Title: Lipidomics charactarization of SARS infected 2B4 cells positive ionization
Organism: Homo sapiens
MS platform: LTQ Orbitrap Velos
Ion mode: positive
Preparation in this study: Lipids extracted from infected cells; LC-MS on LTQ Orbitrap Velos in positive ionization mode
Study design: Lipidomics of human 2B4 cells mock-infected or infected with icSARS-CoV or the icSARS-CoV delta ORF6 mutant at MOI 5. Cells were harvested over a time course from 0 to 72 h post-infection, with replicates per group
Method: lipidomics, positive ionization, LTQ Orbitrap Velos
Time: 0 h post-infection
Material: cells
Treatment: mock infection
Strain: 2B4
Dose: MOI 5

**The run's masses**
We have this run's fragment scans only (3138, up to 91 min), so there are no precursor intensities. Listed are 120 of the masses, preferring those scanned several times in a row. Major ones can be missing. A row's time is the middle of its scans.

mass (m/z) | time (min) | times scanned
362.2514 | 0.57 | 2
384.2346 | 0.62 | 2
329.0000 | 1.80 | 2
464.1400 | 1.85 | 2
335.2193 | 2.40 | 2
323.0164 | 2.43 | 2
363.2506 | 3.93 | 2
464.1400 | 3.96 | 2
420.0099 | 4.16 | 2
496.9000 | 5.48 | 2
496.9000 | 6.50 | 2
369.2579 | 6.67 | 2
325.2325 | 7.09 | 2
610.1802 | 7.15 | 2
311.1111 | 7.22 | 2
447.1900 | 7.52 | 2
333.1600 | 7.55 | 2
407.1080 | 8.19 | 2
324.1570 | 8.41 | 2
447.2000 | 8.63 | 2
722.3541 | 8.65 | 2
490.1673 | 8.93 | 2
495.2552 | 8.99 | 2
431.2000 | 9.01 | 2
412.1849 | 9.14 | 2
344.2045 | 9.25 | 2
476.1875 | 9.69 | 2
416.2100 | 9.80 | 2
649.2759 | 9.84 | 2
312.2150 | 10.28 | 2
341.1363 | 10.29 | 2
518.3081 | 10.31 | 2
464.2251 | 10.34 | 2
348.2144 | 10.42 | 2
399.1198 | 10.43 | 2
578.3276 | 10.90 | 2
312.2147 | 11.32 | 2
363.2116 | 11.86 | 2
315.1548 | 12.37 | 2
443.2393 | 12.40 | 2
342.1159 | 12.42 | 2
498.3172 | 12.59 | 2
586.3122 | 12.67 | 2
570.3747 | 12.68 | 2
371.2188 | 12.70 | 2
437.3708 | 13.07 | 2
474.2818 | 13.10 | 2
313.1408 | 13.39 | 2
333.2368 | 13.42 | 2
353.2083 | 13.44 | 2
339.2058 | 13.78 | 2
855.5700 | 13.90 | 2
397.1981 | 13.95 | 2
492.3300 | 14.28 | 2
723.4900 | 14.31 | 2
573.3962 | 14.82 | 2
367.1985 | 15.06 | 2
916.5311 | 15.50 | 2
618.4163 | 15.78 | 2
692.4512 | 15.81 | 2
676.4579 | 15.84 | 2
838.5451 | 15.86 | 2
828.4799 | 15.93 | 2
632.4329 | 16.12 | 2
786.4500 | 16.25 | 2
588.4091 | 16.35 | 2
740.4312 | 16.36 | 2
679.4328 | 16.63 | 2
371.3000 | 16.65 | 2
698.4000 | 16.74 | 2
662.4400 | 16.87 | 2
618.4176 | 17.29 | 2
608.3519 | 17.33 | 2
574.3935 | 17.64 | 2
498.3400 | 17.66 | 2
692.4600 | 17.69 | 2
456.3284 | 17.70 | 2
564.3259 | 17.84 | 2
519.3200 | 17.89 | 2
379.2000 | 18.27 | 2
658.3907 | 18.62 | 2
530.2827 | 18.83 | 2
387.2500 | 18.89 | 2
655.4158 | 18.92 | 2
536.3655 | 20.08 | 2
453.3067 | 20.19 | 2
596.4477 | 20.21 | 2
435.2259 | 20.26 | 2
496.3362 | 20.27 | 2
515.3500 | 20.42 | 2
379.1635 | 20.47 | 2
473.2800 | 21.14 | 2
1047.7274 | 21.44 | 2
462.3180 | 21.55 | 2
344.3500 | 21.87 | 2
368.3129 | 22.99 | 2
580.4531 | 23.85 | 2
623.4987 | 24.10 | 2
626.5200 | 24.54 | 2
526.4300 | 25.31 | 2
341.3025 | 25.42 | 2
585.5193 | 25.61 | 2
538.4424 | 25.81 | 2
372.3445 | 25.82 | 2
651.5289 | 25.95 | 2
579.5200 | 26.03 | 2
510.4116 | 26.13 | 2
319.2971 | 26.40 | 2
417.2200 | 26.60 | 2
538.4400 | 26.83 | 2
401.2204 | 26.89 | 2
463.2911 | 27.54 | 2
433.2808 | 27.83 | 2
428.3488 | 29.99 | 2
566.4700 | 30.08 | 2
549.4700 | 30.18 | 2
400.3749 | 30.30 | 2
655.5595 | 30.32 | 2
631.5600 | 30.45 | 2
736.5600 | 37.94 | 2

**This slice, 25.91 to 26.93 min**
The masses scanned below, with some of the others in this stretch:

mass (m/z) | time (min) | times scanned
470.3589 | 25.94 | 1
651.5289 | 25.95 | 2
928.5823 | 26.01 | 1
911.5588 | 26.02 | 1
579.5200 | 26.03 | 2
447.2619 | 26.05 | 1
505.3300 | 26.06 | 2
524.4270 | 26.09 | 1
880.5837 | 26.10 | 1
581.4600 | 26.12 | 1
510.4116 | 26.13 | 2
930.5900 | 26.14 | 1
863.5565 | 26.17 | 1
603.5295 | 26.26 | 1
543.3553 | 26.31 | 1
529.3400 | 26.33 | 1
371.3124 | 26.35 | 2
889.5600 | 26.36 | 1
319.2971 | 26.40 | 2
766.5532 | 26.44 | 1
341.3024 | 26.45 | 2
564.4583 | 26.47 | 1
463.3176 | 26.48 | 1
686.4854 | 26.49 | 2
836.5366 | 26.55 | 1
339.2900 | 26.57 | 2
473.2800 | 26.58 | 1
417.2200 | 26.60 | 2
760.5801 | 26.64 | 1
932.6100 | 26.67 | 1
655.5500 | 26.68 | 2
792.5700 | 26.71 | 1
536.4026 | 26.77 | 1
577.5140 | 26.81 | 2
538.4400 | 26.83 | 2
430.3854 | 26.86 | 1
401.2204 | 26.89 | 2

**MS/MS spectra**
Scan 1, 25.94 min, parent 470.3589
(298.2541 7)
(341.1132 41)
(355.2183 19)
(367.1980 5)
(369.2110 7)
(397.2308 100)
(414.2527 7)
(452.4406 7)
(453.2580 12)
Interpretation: Ion formula C30H48NO3+; adduct and structure open. A better scan would help confirm this. Much of the strong signal is not assigned to this ion.

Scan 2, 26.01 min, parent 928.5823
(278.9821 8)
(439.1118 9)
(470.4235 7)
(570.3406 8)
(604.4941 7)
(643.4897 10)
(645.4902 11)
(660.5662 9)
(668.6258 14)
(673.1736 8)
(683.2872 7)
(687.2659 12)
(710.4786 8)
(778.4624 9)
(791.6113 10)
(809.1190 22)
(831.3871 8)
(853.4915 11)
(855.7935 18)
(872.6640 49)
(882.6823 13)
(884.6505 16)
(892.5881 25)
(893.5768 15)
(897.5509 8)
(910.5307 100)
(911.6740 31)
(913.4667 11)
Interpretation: Best ion formula, uncertain: C49H87NO13P+. A better scan would help confirm this. Much of the strong signal is not assigned to this ion.

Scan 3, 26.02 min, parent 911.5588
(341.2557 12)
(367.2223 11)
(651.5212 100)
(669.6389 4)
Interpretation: Ion C49H84O13P+, likely [M+H]+ of C49H83O13P; structure open. A better scan would help confirm this. (p = 0.72).
Peaks: 367.2223: C17H36O6P+

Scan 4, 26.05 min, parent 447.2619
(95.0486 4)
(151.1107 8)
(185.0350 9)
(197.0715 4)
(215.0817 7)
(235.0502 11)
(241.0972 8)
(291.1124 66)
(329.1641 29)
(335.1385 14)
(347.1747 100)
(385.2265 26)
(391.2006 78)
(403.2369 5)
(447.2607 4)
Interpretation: Best ion formula, uncertain: C26H40O4P+. (p = 0.56).
Peaks: 447.2607: precursor | 403.2369: C24H36O3P+ | 391.2006: C22H32O4P+ | 347.1747: C20H28O3P+ | 335.1385: C18H24O4P+ | 291.1124: C16H20O3P+ | 241.0972: C12H18O3P+ | 235.0502: C12H12O3P+ | 215.0817: C10H16O3P+ | 185.0350: C8H10O3P+ | 151.1107: C10H15O+ | 95.0486: C6H7O+

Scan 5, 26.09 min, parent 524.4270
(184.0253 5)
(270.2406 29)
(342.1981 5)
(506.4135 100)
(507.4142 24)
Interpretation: Best ion formula, uncertain: C31H58NO5+. A better scan would help confirm this.

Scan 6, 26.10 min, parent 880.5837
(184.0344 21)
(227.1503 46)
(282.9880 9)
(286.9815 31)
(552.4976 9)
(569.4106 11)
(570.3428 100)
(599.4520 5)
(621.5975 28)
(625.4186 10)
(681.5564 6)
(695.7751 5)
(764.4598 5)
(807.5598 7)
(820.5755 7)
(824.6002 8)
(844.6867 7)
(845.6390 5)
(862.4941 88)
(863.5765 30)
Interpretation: Best ion formula, uncertain: C45H87NO13P+. A better scan would help confirm this.

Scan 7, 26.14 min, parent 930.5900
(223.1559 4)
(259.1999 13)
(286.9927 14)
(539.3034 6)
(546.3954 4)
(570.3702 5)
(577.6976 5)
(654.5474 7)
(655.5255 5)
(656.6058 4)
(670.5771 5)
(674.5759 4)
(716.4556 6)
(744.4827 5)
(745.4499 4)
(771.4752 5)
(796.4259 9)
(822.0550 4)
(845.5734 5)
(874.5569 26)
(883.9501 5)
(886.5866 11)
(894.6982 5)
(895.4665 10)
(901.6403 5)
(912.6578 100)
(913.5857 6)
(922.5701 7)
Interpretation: Best ion formula, uncertain: C49H87NO13P+. What was isolated is the M+2 isotope of that ion.

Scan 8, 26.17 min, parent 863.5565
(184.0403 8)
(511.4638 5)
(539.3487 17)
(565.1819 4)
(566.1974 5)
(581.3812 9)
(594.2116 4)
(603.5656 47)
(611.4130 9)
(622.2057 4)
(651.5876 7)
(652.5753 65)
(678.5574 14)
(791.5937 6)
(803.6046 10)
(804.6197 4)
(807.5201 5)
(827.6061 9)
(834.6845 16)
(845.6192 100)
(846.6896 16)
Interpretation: Best ion formula, uncertain: C45H84O13P+. A better scan would help confirm this. (p = 0.73).
Peaks: 652.5753: C44H76O3+• | 651.5876: C41H79O5+ | 611.4130: C34H59O9+ | 603.5656: C40H75O3+ | 539.3487: C30H52O6P+

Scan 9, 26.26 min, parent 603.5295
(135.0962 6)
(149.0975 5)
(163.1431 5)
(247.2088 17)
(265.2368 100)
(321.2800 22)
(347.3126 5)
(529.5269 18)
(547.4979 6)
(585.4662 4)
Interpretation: Ion formula C39H71O4+; adduct and structure open. A better scan would help confirm this.

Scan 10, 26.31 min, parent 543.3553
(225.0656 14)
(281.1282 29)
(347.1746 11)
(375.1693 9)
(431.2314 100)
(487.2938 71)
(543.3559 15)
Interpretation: Ion C33H52O4P+, likely [M+H]+ of C33H51O4P; structure open. (p = 0.90).
Peaks: 543.3559: precursor | 487.2938: C29H44O4P+ | 431.2314: C25H36O4P+ | 375.1693: C21H28O4P+ | 347.1746: C20H28O3P+ | 281.1282: C15H22O3P+ | 225.0656: C11H14O3P+

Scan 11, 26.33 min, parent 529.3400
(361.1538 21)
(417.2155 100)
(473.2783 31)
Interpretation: Best ion formula, uncertain: C32H50O4P+. (p = 0.52).
Peaks: 473.2783: C28H42O4P+ | 417.2155: C24H34O4P+ | 361.1538: C20H26O4P+

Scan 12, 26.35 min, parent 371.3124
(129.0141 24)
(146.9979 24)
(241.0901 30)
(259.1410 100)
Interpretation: Ion formula C22H43O4+; adduct and structure open. A better scan would help confirm this. Much of the strong signal is not assigned to this ion.

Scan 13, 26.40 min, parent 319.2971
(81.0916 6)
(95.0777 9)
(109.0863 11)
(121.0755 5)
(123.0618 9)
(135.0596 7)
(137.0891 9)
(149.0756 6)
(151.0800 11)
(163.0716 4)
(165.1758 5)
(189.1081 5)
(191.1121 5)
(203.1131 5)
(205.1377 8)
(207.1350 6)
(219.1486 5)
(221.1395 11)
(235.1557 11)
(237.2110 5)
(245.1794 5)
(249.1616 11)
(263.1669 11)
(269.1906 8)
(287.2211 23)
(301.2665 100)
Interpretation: Ion formula C22H39O+; adduct and structure open. A better scan would help confirm this. Much of the strong signal is not assigned to this ion.

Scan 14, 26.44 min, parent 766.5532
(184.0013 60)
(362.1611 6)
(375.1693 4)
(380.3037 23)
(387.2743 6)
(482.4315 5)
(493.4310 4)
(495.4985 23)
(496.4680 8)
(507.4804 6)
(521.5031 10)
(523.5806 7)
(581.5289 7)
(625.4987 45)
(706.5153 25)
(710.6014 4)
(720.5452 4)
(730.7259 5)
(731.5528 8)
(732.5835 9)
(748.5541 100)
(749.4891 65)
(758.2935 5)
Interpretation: Best ion formula, uncertain: C40H81NO10P+. A better scan would help confirm this.

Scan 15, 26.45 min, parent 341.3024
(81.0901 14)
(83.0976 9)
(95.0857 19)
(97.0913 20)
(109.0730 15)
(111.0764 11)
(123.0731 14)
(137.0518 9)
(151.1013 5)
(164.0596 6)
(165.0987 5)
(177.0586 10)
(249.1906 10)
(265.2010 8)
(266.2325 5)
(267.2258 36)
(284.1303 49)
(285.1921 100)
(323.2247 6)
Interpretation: Ion formula C21H41O3+; adduct and structure open. A better scan would help confirm this. Much of the strong signal is not assigned to this ion.

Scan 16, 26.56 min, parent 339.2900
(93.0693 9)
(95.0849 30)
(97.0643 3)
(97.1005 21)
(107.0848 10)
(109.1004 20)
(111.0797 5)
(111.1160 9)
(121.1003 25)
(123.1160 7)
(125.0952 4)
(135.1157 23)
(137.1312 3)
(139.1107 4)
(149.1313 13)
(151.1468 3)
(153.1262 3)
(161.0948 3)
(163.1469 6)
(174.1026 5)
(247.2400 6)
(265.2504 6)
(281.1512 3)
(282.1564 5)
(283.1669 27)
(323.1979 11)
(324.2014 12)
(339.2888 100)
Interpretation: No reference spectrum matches. No confident formula. Low-mass fragments fit 163.1469 C12H19+, 151.1468 C11H19+, 149.1313 C11H17+, 137.1312 C10H17+, 135.1157 C10H15+, 123.1160 C9H15+, 121.1003 C9H13+, 111.1160 C8H15+, 111.0797 C7H11O+, 109.1004 C8H13+, 107.0848 C8H11+, 97.1005 C7H13+, 97.0643 C6H9O+, 95.0849 C7H11+, 93.0693 C7H9+.

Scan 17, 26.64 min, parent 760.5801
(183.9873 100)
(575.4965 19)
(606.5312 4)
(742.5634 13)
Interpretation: Ion formula C42H83NO8P+; adduct and structure open.

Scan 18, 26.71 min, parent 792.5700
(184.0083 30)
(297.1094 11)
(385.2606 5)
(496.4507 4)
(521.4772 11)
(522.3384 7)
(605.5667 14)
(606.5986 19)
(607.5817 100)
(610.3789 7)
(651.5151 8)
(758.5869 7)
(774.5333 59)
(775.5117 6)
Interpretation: Ion formula C42H83NO10P+; adduct and structure open. A better scan would help confirm this.

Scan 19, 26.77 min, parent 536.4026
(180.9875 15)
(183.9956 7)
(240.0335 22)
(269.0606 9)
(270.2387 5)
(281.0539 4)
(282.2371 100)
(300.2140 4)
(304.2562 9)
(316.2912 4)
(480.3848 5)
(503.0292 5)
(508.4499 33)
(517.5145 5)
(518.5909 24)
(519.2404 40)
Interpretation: Ion formula C28H59NO6P+; adduct and structure open. A better scan would help confirm this.

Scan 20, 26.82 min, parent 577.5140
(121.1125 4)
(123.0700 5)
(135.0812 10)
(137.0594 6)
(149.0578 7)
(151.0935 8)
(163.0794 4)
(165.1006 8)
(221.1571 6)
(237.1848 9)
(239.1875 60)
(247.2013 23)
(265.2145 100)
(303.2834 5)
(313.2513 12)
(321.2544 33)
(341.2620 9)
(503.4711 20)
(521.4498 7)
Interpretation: Best ion formula, uncertain: C37H69O4+. A better scan would help confirm this.

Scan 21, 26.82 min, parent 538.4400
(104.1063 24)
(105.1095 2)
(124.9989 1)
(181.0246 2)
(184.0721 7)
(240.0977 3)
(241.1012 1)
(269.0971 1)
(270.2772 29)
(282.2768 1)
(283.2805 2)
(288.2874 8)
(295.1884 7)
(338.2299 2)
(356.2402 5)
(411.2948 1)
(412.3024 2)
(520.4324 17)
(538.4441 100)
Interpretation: Best ion formula, uncertain: C32H60NO5+. A better scan would help confirm this. (p = 0.73).
Peaks: 538.4441: precursor | 520.4324: C32H58NO4+ | 412.3024: C23H42NO5+ | 356.2402: C19H34NO5+ | 338.2299: C19H32NO4+ | 295.1884: C17H27O4+ | 288.2874: C17H38NO2+ | 282.2768: C18H36NO+ | 270.2772: C17H36NO+ | 104.1063: C5H14NO+

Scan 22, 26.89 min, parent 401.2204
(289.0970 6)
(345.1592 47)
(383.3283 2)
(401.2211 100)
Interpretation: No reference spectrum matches. Candidate ion formulas, none certain: C25H34ClO2+, score 0.10. Losses from the precursor: C4H8 to 345.1592.

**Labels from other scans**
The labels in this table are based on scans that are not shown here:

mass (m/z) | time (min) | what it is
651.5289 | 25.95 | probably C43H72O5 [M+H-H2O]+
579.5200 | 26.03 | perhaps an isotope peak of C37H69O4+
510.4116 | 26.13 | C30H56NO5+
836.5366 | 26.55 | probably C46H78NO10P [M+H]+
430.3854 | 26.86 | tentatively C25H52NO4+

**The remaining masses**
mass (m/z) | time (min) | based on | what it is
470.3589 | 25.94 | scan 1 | probably C30H48NO3+ (the spectrum may be mixed)
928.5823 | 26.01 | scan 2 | tentatively C49H87NO13P+ (the spectrum may be mixed)
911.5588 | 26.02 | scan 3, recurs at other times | probably C49H83O13P [M+H]+ (perhaps background, or a peak's tail)
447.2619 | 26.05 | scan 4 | tentatively C26H40O4P+
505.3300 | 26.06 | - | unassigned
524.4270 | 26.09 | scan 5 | tentatively C31H58NO5+
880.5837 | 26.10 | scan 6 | tentatively C45H87NO13P+
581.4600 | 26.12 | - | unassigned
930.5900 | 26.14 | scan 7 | perhaps an isotope peak of C49H87NO13P+
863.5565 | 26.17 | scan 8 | tentatively C45H84O13P+
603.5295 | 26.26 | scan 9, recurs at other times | probably C39H71O4+ (perhaps background, or a peak's tail)
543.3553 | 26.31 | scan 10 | probably C33H51O4P [M+H]+
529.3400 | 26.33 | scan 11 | tentatively C32H50O4P+
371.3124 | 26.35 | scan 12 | probably C22H43O4+ (the spectrum may be mixed)
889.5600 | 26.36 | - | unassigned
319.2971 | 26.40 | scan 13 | probably C22H39O+ (the spectrum may be mixed)
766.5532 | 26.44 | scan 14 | tentatively C40H81NO10P+
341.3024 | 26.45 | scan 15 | probably C21H41O3+ (the spectrum may be mixed)
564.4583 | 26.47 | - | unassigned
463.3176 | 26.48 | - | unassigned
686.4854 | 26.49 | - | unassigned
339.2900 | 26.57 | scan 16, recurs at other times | unassigned (perhaps background, or a peak's tail)
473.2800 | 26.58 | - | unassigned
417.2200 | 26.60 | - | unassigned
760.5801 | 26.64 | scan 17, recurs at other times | probably C42H83NO8P+ (perhaps background, or a peak's tail)
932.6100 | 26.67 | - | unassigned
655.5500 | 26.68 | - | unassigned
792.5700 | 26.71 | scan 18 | probably C42H83NO10P+
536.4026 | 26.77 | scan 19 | probably C28H59NO6P+
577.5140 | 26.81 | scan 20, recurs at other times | tentatively C37H69O4+ (perhaps background, or a peak's tail)
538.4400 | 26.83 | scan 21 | tentatively C32H60NO5+
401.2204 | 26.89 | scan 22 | unassigned